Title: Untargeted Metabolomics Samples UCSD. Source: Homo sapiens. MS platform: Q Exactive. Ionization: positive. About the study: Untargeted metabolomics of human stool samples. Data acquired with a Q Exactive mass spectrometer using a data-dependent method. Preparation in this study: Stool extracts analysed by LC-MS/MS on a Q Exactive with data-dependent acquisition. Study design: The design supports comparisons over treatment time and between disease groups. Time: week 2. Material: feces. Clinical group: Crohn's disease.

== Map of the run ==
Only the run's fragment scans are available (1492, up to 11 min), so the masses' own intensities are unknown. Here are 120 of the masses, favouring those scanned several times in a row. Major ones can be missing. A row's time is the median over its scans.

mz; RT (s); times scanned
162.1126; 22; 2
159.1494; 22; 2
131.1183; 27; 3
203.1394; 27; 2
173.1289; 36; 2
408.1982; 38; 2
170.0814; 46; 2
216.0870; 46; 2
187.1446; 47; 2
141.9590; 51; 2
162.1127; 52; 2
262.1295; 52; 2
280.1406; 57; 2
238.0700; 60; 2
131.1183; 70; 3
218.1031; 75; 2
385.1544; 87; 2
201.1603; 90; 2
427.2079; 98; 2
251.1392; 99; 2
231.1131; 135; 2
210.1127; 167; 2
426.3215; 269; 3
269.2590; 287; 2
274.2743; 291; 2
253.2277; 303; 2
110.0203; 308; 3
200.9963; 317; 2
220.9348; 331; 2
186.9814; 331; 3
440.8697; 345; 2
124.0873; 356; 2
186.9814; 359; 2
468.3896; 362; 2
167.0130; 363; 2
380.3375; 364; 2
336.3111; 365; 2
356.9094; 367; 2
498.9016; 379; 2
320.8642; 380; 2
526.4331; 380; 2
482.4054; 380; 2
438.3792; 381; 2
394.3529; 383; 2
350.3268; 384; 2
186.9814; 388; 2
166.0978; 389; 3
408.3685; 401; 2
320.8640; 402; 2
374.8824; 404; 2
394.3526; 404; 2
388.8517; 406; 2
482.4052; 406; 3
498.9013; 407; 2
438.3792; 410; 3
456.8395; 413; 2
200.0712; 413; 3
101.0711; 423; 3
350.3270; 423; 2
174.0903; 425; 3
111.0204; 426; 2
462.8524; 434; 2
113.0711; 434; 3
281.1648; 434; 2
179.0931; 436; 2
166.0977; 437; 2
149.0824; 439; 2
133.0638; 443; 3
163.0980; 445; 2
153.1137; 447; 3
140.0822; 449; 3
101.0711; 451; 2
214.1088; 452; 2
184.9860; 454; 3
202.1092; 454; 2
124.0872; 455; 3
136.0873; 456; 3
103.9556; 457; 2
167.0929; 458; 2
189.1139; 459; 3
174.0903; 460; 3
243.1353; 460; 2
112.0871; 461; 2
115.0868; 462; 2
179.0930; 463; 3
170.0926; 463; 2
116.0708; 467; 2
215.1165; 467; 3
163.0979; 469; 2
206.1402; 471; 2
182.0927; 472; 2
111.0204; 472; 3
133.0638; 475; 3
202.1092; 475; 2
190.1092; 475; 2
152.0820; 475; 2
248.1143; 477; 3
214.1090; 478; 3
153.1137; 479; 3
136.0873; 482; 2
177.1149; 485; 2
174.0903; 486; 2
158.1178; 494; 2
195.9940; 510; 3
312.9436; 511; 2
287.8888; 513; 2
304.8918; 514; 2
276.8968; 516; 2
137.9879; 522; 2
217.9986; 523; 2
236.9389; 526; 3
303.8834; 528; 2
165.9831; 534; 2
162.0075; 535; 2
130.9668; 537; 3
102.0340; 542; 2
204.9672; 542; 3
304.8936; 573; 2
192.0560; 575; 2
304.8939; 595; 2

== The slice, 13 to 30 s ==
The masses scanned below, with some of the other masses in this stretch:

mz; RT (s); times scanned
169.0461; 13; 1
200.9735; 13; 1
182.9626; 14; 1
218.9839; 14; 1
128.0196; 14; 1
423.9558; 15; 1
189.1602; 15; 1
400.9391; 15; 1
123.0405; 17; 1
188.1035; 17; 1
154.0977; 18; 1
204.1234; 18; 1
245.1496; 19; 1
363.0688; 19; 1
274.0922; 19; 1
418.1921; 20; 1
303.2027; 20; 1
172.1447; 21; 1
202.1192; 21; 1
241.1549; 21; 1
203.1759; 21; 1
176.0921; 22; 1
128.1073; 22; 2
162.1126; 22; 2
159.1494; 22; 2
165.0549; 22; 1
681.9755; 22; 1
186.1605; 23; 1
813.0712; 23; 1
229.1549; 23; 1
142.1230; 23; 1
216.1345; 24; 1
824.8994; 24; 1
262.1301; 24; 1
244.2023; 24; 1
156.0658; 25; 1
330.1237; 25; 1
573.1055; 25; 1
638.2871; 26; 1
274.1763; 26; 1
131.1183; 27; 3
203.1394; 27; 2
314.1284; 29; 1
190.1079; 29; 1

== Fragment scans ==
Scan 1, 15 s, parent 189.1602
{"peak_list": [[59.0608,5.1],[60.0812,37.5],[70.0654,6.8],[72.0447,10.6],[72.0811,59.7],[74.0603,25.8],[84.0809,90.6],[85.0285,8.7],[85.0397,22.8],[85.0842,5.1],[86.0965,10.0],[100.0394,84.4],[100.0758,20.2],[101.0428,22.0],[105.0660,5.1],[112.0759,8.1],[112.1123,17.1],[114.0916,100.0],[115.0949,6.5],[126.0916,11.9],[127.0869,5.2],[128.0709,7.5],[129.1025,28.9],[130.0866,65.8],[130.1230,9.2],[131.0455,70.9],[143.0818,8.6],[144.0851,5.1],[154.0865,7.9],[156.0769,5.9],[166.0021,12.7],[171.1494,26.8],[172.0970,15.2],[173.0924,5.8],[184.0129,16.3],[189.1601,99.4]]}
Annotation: The ion is C9H21N2O2+. (p = 0.98).
Annotated peaks: 189.1601 = C9H21N2O2+ (precursor) | 171.1494 = C9H19N2O+ loss of H2O | 130.1230 = C7H16NO+ loss of C2H5NO | 130.0866 = C6H12NO2+ loss of C3H9N | 129.1025 = C6H13N2O+ loss of C3H8O | 127.0869 = C6H11N2O+ | 126.0916 = C7H12NO+ | 114.0916 = C6H12NO+ loss of C3H9NO | 112.1123 = C7H14N+ loss of C2H7NO2 | 112.0759 = C6H10NO+ | 105.0660 = C3H9N2O2+ loss of C6H12 | 100.0758 = C5H10NO+ loss of C4H11NO | 100.0394 = C4H6NO2+ | 86.0965 = C5H12N+ | 85.0397 = C3H5N2O+ | 85.0285 = C4H5O2+ | 84.0809 = C5H10N+ | 74.0603 = C3H8NO+ | 72.0811 = C4H10N+ | 72.0447 = C3H6NO+ | 70.0654 = C4H8N+ | 60.0812 = C3H10N+ | 59.0608 = C2H7N2+

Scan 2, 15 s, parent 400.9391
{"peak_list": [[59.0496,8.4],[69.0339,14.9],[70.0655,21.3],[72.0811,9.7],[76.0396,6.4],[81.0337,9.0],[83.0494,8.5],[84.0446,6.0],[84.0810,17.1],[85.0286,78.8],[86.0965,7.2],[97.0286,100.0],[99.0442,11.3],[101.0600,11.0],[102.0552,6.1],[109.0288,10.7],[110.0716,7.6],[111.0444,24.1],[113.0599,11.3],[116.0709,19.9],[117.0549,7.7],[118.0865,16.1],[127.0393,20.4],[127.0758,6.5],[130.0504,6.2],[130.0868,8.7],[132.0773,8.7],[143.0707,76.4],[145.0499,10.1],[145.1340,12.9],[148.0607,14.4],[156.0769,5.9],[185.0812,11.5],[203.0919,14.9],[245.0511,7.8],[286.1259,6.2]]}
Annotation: By mass alone: 156.0769 C6H10N3O2+, 148.0607 C5H10NO4+, 145.1340 C7H17N2O+, 145.0499 C6H9O4+, 143.0707 C7H11O3+, 130.0868 C6H12NO2+, 130.0504 C5H8NO3+, 127.0758 C7H11O2+, 127.0393 C6H7O3+, 118.0865 C5H12NO2+, 117.0549 C5H9O3+, 116.0709 C5H10NO2+, 113.0599 C6H9O2+, 111.0444 C6H7O2+, 110.0716 C5H8N3+, 109.0288 C6H5O2+, 102.0552 C4H8NO2+, 101.0600 C5H9O2+, 99.0442 C5H7O2+, 97.0286 C5H5O2+, 86.0965 C5H12N+, 85.0286 C4H5O2+, 84.0810 C5H10N+, 84.0446 C4H6NO+, 83.0494 C5H7O+, 81.0337 C5H5O+, 76.0396 C2H6NO2+, 72.0811 C4H10N+, 70.0655 C4H8N+, 69.0339 C4H5O+, 59.0496 C3H7O+. Possible markers: 84.0810 (lysine or pipecolate immonium), 70.0655 (proline immonium). Formula: undetermined. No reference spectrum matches.

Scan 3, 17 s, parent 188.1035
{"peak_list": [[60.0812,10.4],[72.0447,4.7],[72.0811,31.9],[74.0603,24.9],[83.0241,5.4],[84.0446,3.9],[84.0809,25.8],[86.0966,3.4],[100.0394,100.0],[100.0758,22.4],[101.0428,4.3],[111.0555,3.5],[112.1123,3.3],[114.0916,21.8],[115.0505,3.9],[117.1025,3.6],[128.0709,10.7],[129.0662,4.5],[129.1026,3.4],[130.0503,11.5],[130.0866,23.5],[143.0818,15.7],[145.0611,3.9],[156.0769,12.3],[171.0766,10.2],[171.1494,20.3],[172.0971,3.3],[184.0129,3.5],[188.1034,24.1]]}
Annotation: C7H14N3O3+; most likely C7H13N3O3 as [M+H]+. No structure assigned. (p = 0.79).
Annotated peaks: 188.1034 = C7H14N3O3+ (precursor) | 171.0766 = C7H11N2O3+ loss of NH3 | 156.0769 = C6H10N3O2+ loss of CH4O | 143.0818 = C6H11N2O2+ loss of CH3NO | 130.0866 = C6H12NO2+ loss of CH2N2O | 130.0503 = C5H8NO3+ loss of C2H6N2 | 129.0662 = C5H9N2O2+ loss of C2H5NO | 128.0709 = C6H10NO2+ loss of CH4N2O | 114.0916 = C6H12NO+ loss of CH2N2O2 | 100.0758 = C5H10NO+ loss of C2H4N2O2 | 100.0394 = C4H6NO2+ loss of C3H8N2O | 84.0809 = C5H10N+ | 83.0241 = C3H3N2O+ | 74.0603 = C3H8NO+ | 72.0811 = C4H10N+ | 72.0447 = C3H6NO+ | 60.0812 = C3H10N+

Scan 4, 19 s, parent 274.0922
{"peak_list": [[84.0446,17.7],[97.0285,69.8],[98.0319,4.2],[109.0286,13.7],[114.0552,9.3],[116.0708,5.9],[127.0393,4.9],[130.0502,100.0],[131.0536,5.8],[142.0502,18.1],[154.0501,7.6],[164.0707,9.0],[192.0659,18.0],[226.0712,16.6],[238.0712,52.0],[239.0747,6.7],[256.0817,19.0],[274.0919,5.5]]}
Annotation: The ion is C11H16NO7+. (p = 0.99).
Annotated peaks: 274.0919 = C11H16NO7+ (precursor) | 256.0817 = C11H14NO6+ loss of H2O | 238.0712 = C11H12NO5+ loss of 2 H2O | 226.0712 = C10H12NO5+ loss of CH4O2 | 192.0659 = C10H10NO3+ | 164.0707 = C9H10NO2+ | 154.0501 = C7H8NO3+ | 142.0502 = C6H8NO3+ | 130.0502 = C5H8NO3+ | 127.0393 = C6H7O3+ | 116.0708 = C5H10NO2+ | 114.0552 = C5H8NO2+ | 109.0286 = C6H5O2+ | 97.0285 = C5H5O2+ | 84.0446 = C4H6NO+
Structure candidates for C11H17NO8 [M+H-H2O]+, most likely first: N-Fructosyl pyroglutamate, O=C(O)C1CCC(=O)N1CC1(O)OC(CO)C(O)C1O 12% | O=C(O)C1CCC(=O)N1CC1(O)OCC(O)C(O)C1O 7% | O=C(CN1C(=O)CCC1C(=O)O)C(O)C(O)C(O)CO 4% | other 77%

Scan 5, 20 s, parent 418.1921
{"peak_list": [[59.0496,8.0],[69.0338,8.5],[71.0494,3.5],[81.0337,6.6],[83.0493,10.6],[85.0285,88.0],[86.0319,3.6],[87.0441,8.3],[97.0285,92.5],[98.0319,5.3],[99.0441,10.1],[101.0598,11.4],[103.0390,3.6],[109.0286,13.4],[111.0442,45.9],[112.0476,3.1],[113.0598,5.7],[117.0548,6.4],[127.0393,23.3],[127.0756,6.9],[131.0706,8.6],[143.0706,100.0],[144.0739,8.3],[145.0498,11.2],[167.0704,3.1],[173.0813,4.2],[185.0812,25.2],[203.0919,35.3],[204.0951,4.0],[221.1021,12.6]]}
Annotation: C15H32NO12+; most likely C15H28O12 as [M+NH4]+. No structure assigned. (p = 0.93).
Annotated peaks: 221.1021 = C9H17O6+ | 203.0919 = C9H15O5+ | 185.0812 = C9H13O4+ | 173.0813 = C8H13O4+ | 145.0498 = C6H9O4+ | 143.0706 = C7H11O3+ | 131.0706 = C6H11O3+ | 127.0756 = C7H11O2+ | 127.0393 = C6H7O3+ | 117.0548 = C5H9O3+ | 113.0598 = C6H9O2+ | 111.0442 = C6H7O2+ | 109.0286 = C6H5O2+ | 101.0598 = C5H9O2+ | 99.0441 = C5H7O2+ | 97.0285 = C5H5O2+ | 87.0441 = C4H7O2+ | 85.0285 = C4H5O2+ | 83.0493 = C5H7O+ | 81.0337 = C5H5O+ | 69.0338 = C4H5O+ | 59.0496 = C3H7O+
Structure candidates for C15H28O12 [M+NH4]+, most likely first: CC(O)COC1C(O)C(CO)OC(OC2C(CO)OC(O)C(O)C2O)C1O 5% | CC(O)COCC1OC(OC2(CO)OC(CO)C(O)C2O)C(O)C(O)C1O 5% | CC(O)COC1C(OC2C(CO)OC(O)C(O)C2O)OC(CO)C(O)C1O 4% | other 86%

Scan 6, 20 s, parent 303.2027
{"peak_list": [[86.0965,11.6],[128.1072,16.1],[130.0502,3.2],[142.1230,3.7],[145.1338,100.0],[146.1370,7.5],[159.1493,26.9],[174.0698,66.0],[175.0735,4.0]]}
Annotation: By mass alone: 159.1493 C8H19N2O+, 145.1338 C7H17N2O+, 128.1072 C7H14NO+, 86.0965 C5H12N+. Formula: undetermined. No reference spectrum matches.

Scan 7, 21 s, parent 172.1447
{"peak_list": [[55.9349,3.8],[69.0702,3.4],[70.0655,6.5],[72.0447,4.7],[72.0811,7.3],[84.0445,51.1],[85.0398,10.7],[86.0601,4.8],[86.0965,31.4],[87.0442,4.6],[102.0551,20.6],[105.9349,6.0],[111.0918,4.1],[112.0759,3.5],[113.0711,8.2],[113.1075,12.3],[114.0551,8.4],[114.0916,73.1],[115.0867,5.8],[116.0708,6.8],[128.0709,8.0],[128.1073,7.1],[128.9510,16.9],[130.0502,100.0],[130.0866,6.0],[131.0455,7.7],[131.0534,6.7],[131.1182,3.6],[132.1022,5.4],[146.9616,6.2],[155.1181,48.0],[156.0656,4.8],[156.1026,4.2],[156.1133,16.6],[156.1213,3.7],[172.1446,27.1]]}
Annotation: C8H18N3O+; most likely C8H17N3O as [M+H]+. No structure assigned. (p = 0.82). Class: Carboxylic acids and derivatives.
Annotated peaks: 172.1446 = C8H18N3O+ (precursor) | 156.1133 = C7H14N3O+ loss of CH4 | 155.1181 = C8H15N2O+ loss of NH3 | 128.1073 = C7H14NO+ loss of CH4N2 | 115.0867 = C5H11N2O+ loss of C3H7N | 114.0916 = C6H12NO+ loss of C2H6N2 | 113.1075 = C6H13N2+ loss of C2H5NO | 113.0711 = C5H9N2O+ loss of C3H9N | 111.0918 = C6H11N2+ loss of C2H7NO | 86.0965 = C5H12N+ loss of C3H6N2O | 86.0601 = C4H8NO+ loss of C4H10N2 | 85.0398 = C3H5N2O+ loss of C5H13N | 84.0445 = C4H6NO+ loss of C4H12N2 | 72.0811 = C4H10N+ | 72.0447 = C3H6NO+ | 70.0655 = C4H8N+

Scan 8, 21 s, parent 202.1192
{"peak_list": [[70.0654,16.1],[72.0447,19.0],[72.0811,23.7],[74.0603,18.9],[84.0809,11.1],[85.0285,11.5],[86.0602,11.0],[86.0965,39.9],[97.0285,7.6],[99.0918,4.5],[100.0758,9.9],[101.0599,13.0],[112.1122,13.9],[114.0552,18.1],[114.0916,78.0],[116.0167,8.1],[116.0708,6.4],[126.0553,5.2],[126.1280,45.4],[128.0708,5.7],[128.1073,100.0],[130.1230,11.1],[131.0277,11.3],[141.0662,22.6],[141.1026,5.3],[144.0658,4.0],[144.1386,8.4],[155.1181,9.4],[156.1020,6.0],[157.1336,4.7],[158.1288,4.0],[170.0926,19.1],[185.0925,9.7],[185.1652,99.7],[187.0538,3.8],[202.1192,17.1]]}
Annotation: Losses from the precursor: CH4O to 170.0926. By mass alone: 170.0926 C7H12N3O2+, 156.1020 C8H14NO2+, 155.1181 C8H15N2O+, 141.1026 C7H13N2O+, 141.0662 C6H9N2O2+, 130.1230 C7H16NO+, 128.1073 C7H14NO+, 128.0708 C6H10NO2+, 126.1280 C8H16N+, 126.0553 C6H8NO2+, 116.0708 C5H10NO2+, 114.0916 C6H12NO+, 114.0552 C5H8NO2+, 112.1122 C7H14N+, 101.0599 C5H9O2+, 100.0758 C5H10NO+, 97.0285 C5H5O2+, 86.0965 C5H12N+, 86.0602 C4H8NO+, 85.0285 C4H5O2+, 84.0809 C5H10N+, 74.0603 C3H8NO+, 72.0811 C4H10N+, 72.0447 C3H6NO+, 70.0654 C4H8N+. Possible markers: 86.0965 (leucine or isoleucine immonium), 70.0654 (proline immonium). Formula: undetermined. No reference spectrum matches.

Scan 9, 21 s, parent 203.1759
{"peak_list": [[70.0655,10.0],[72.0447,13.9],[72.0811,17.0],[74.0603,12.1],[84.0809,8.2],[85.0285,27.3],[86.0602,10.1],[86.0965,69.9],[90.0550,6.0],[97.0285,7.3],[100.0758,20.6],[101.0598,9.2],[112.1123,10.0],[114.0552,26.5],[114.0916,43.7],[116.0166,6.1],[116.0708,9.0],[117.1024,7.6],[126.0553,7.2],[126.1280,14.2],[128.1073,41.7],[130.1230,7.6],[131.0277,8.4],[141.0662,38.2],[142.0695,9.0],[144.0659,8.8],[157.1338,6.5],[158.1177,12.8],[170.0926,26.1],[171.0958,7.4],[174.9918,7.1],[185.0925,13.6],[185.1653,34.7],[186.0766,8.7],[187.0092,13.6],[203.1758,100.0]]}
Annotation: Best ion formula, uncertain: C10H23N2O2+. (p = 0.86).
Annotated peaks: 203.1758 = C10H23N2O2+ (precursor) | 185.1653 = C10H21N2O+ loss of H2O | 158.1177 = C8H16NO2+ loss of C2H7N | 157.1338 = C8H17N2O+ loss of C2H6O | 130.1230 = C7H16NO+ loss of C3H7NO | 128.1073 = C7H14NO+ loss of C3H9NO | 126.1280 = C8H16N+ loss of C2H7NO2 | 117.1024 = C5H13N2O+ loss of C5H10O | 116.0708 = C5H10NO2+ loss of C5H13N | 114.0916 = C6H12NO+ loss of C4H11NO | 112.1123 = C7H14N+ loss of C3H9NO2 | 101.0598 = C5H9O2+ | 100.0758 = C5H10NO+ | 97.0285 = C5H5O2+ | 90.0550 = C3H8NO2+ | 86.0965 = C5H12N+ | 86.0602 = C4H8NO+ | 85.0285 = C4H5O2+ | 84.0809 = C5H10N+ | 74.0603 = C3H8NO+ | 72.0811 = C4H10N+ | 72.0447 = C3H6NO+ | 70.0655 = C4H8N+

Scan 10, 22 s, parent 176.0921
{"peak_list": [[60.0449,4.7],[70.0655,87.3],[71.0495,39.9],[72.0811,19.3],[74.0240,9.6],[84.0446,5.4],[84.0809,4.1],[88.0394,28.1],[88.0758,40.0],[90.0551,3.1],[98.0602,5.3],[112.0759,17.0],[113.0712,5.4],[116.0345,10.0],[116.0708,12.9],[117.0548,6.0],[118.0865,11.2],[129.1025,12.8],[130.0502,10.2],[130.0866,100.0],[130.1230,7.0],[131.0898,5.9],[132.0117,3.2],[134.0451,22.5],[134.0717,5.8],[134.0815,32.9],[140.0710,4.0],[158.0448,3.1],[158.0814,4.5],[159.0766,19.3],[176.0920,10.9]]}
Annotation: C7H14NO4+; most likely C7H13NO4 as [M+H]+. No structure assigned. (p = 0.95).
Annotated peaks: 176.0920 = C7H14NO4+ (precursor) | 158.0814 = C7H12NO3+ loss of H2O | 140.0710 = C7H10NO2+ loss of 2 H2O | 134.0815 = C5H12NO3+ loss of C2H2O | 134.0451 = C4H8NO4+ loss of C3H6 | 130.0866 = C6H12NO2+ loss of CH2O2 | 130.0502 = C5H8NO3+ loss of C2H6O | 118.0865 = C5H12NO2+ loss of C2H2O2 | 117.0548 = C5H9O3+ loss of C2H5NO | 116.0708 = C5H10NO2+ loss of C2H4O2 | 116.0345 = C4H6NO3+ loss of C3H8O | 112.0759 = C6H10NO+ loss of CH2O2 + H2O | 98.0602 = C5H8NO+ loss of C2H6O3 | 88.0758 = C4H10NO+ loss of C3H4O3 | 88.0394 = C3H6NO2+ loss of C4H8O2 | 84.0809 = C5H10N+ loss of C2H4O4 | 84.0446 = C4H6NO+ loss of C3H8O3 | 74.0240 = C2H4NO2+ | 72.0811 = C4H10N+ | 71.0495 = C4H7O+ | 70.0655 = C4H8N+ | 60.0449 = C2H6NO+
Structure candidates for C7H13NO4 [M+H]+, most likely first: 5-acetamido-2-hydroxypentanoic acid, CC(=O)NCCCC(O)C(=O)O 11% | 2-acetamido-5-hydroxypentanoic acid, CC(=O)NC(CCCO)C(=O)O (in silico) 7% | other 82%

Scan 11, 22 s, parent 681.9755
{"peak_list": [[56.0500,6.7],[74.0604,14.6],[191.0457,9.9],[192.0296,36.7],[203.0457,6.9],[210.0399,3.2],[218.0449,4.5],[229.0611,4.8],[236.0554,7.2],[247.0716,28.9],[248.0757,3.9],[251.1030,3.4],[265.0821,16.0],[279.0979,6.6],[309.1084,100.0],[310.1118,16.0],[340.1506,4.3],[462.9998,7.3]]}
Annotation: By mass alone: 74.0604 C3H8NO+, 56.0500 C3H6N+. Formula: undetermined. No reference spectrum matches.

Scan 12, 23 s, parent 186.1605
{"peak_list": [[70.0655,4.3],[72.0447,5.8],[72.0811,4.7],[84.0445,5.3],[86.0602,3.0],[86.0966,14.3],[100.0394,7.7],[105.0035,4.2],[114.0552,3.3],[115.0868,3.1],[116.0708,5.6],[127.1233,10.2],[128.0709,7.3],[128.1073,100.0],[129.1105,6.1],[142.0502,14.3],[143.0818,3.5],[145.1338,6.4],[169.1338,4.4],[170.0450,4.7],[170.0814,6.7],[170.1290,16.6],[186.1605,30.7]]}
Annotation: C9H20N3O+; most likely C9H19N3O as [M+H]+. No structure assigned. (p = 0.90).
Annotated peaks: 186.1605 = C9H20N3O+ (precursor) | 170.1290 = C8H16N3O+ loss of CH4 | 169.1338 = C9H17N2O+ loss of NH3 | 145.1338 = C7H17N2O+ loss of C2H3N | 128.1073 = C7H14NO+ loss of C2H6N2 | 127.1233 = C7H15N2+ loss of C2H5NO | 86.0966 = C5H12N+ | 84.0445 = C4H6NO+ | 72.0811 = C4H10N+ | 72.0447 = C3H6NO+ | 70.0655 = C4H8N+

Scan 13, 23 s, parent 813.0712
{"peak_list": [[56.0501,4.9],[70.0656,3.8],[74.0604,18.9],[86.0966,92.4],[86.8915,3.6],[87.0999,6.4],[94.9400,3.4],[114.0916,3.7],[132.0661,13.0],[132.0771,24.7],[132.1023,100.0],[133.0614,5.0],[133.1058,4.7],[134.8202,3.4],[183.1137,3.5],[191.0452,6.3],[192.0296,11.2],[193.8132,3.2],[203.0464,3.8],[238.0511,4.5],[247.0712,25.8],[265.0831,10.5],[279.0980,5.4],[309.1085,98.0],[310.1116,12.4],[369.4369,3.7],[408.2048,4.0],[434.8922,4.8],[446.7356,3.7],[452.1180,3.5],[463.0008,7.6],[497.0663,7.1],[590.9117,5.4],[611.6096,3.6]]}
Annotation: By mass alone: 132.1023 C6H14NO2+, 132.0661 C5H10NO3+, 86.0966 C5H12N+, 74.0604 C3H8NO+. Possible markers: 86.0966 (leucine or isoleucine immonium). Formula: undetermined. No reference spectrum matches.

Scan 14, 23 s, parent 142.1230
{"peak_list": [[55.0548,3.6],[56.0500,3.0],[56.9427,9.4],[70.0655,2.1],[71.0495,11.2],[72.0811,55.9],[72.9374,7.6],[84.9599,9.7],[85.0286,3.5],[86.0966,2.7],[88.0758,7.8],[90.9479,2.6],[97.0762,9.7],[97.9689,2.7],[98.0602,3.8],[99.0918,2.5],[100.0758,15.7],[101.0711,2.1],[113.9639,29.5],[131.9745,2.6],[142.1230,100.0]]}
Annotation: The ion is C8H16NO+. (p = 0.99).
Annotated peaks: 142.1230 = C8H16NO+ (precursor) | 100.0758 = C5H10NO+ loss of C3H6 | 98.0602 = C5H8NO+ loss of C3H8 | 88.0758 = C4H10NO+ loss of C4H6 | 86.0966 = C5H12N+ loss of C3H4O | 72.0811 = C4H10N+ loss of C4H6O | 71.0495 = C4H7O+ loss of C4H9N | 56.0500 = C3H6N+ loss of C5H10O | 55.0548 = C4H7+ loss of C4H9NO
Structure candidates for C8H17NO2 [M+H-H2O]+, most likely first: N-(3-hydroxybutyl)butanamide, CCCC(=O)NCCC(C)O 10% | other 90%

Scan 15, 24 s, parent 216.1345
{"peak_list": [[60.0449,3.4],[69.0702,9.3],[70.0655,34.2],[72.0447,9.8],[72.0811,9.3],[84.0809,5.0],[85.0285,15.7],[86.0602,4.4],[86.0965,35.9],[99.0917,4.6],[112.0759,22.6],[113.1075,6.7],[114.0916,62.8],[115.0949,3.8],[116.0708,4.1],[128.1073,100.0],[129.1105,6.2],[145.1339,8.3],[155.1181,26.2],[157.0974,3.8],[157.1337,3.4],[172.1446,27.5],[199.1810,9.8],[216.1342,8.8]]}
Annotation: C9H18N3O3+; most likely C9H17N3O3 as [M+H]+. No structure assigned. (p = 0.82).
Annotated peaks: 216.1342 = C9H18N3O3+ (precursor) | 172.1446 = C8H18N3O+ loss of CO2 | 155.1181 = C8H15N2O+ loss of CH3NO2 | 145.1339 = C7H17N2O+ loss of C2HNO2 | 128.1073 = C7H14NO+ loss of C2H4N2O2 | 116.0708 = C5H10NO2+ | 114.0916 = C6H12NO+ | 113.1075 = C6H13N2+ | 112.0759 = C6H10NO+ | 99.0917 = C5H11N2+ | 86.0965 = C5H12N+ | 86.0602 = C4H8NO+ | 85.0285 = C4H5O2+ | 84.0809 = C5H10N+ | 72.0811 = C4H10N+ | 72.0447 = C3H6NO+ | 70.0655 = C4H8N+ | 69.0702 = C5H9+

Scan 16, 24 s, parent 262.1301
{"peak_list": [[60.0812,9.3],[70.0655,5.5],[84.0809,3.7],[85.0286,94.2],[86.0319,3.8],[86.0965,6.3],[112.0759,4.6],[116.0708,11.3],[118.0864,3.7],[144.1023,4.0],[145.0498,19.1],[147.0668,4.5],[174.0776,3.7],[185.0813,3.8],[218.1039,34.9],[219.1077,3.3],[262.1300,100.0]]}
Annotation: Formula C12H15N5O2 ([M+H]+), rings plus double bonds: 8. No structure assigned.
Annotated peaks: 262.1300 = C12H16N5O2+ (precursor) | 218.1039 = C10H12N5O+ loss of C2H4O | 147.0668 = C7H7N4+ | 116.0708 = C5H10NO2+ | 112.0759 = C6H10NO+ | 86.0965 = C5H12N+ | 85.0286 = C4H5O2+ | 70.0655 = C4H8N+ | 60.0812 = C3H10N+

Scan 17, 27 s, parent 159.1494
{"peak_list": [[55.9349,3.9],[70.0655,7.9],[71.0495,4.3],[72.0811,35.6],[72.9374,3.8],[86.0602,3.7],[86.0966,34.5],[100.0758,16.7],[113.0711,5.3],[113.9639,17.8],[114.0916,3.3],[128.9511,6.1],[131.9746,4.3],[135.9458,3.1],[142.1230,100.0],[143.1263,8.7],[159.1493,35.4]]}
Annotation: C8H19N2O+; most likely C8H18N2O as [M+H]+. No structure assigned. (p = 0.96).
Annotated peaks: 159.1493 = C8H19N2O+ (precursor) | 142.1230 = C8H16NO+ loss of NH3 | 100.0758 = C5H10NO+ loss of C3H9N | 86.0966 = C5H12N+ loss of C3H7NO | 72.0811 = C4H10N+ loss of C4H9NO | 71.0495 = C4H7O+ loss of C4H12N2 | 70.0655 = C4H8N+ loss of C4H11NO
Structure candidates for C8H18N2O [M+H]+, most likely first: CCC=C(O)NCCCCN (in silico) 12% | other 88%

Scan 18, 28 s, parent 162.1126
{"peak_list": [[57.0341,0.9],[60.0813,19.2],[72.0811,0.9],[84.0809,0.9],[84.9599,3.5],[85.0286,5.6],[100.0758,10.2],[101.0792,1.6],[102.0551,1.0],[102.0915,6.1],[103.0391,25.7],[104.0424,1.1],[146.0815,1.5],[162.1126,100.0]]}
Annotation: The ion is C7H16NO3+. (p = 1.00).
Annotated peaks: 162.1126 = C7H16NO3+ (precursor) | 146.0815 = C6H12NO3+ loss of CH4 | 103.0391 = C4H7O3+ loss of C3H9N | 102.0915 = C5H12NO+ loss of C2H4O2 | 100.0758 = C5H10NO+ loss of C2H6O2 | 85.0286 = C4H5O2+ | 60.0813 = C3H10N+

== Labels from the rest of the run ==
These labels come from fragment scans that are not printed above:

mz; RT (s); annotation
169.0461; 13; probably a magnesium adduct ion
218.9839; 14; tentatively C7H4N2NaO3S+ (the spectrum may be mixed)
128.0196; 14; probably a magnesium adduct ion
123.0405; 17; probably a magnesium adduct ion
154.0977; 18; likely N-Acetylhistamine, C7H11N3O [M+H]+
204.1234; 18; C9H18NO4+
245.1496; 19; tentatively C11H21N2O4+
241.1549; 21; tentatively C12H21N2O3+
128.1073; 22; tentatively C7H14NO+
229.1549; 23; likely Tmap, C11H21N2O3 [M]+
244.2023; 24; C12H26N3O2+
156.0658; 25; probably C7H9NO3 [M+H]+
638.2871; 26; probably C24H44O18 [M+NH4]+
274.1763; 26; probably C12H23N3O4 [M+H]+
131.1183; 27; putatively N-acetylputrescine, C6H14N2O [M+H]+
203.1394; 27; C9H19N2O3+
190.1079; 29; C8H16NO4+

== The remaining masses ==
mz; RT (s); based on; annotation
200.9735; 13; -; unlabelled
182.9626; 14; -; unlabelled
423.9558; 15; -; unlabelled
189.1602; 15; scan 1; C9H21N2O2+
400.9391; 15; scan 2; unlabelled
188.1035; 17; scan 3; probably C7H13N3O3 [M+H]+
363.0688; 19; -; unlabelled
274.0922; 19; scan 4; C11H16NO7+
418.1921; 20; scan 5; probably C15H28O12 [M+NH4]+
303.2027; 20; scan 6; unlabelled
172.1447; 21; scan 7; probably C8H17N3O [M+H]+
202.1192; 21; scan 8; unlabelled
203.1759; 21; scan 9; tentatively C10H23N2O2+
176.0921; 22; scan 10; probably C7H13NO4 [M+H]+
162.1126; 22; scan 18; C7H16NO3+
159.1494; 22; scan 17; probably C8H18N2O [M+H]+
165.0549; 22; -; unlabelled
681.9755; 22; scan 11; unlabelled
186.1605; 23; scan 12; probably C9H19N3O [M+H]+
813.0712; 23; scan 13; unlabelled
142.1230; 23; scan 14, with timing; probably [M+H-NH3]+ of the molecule that gives 159.1494 (C8H18N2O)
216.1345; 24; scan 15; probably C9H17N3O3 [M+H]+
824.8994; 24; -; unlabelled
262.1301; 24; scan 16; probably C12H15N5O2 [M+H]+
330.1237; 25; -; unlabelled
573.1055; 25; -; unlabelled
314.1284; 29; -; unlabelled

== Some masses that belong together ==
- At 22 s, 2 masses probably come from one molecule, C8H18N2O: 159.1494 [M+H]+ and 142.1230 [M+H-NH3]+.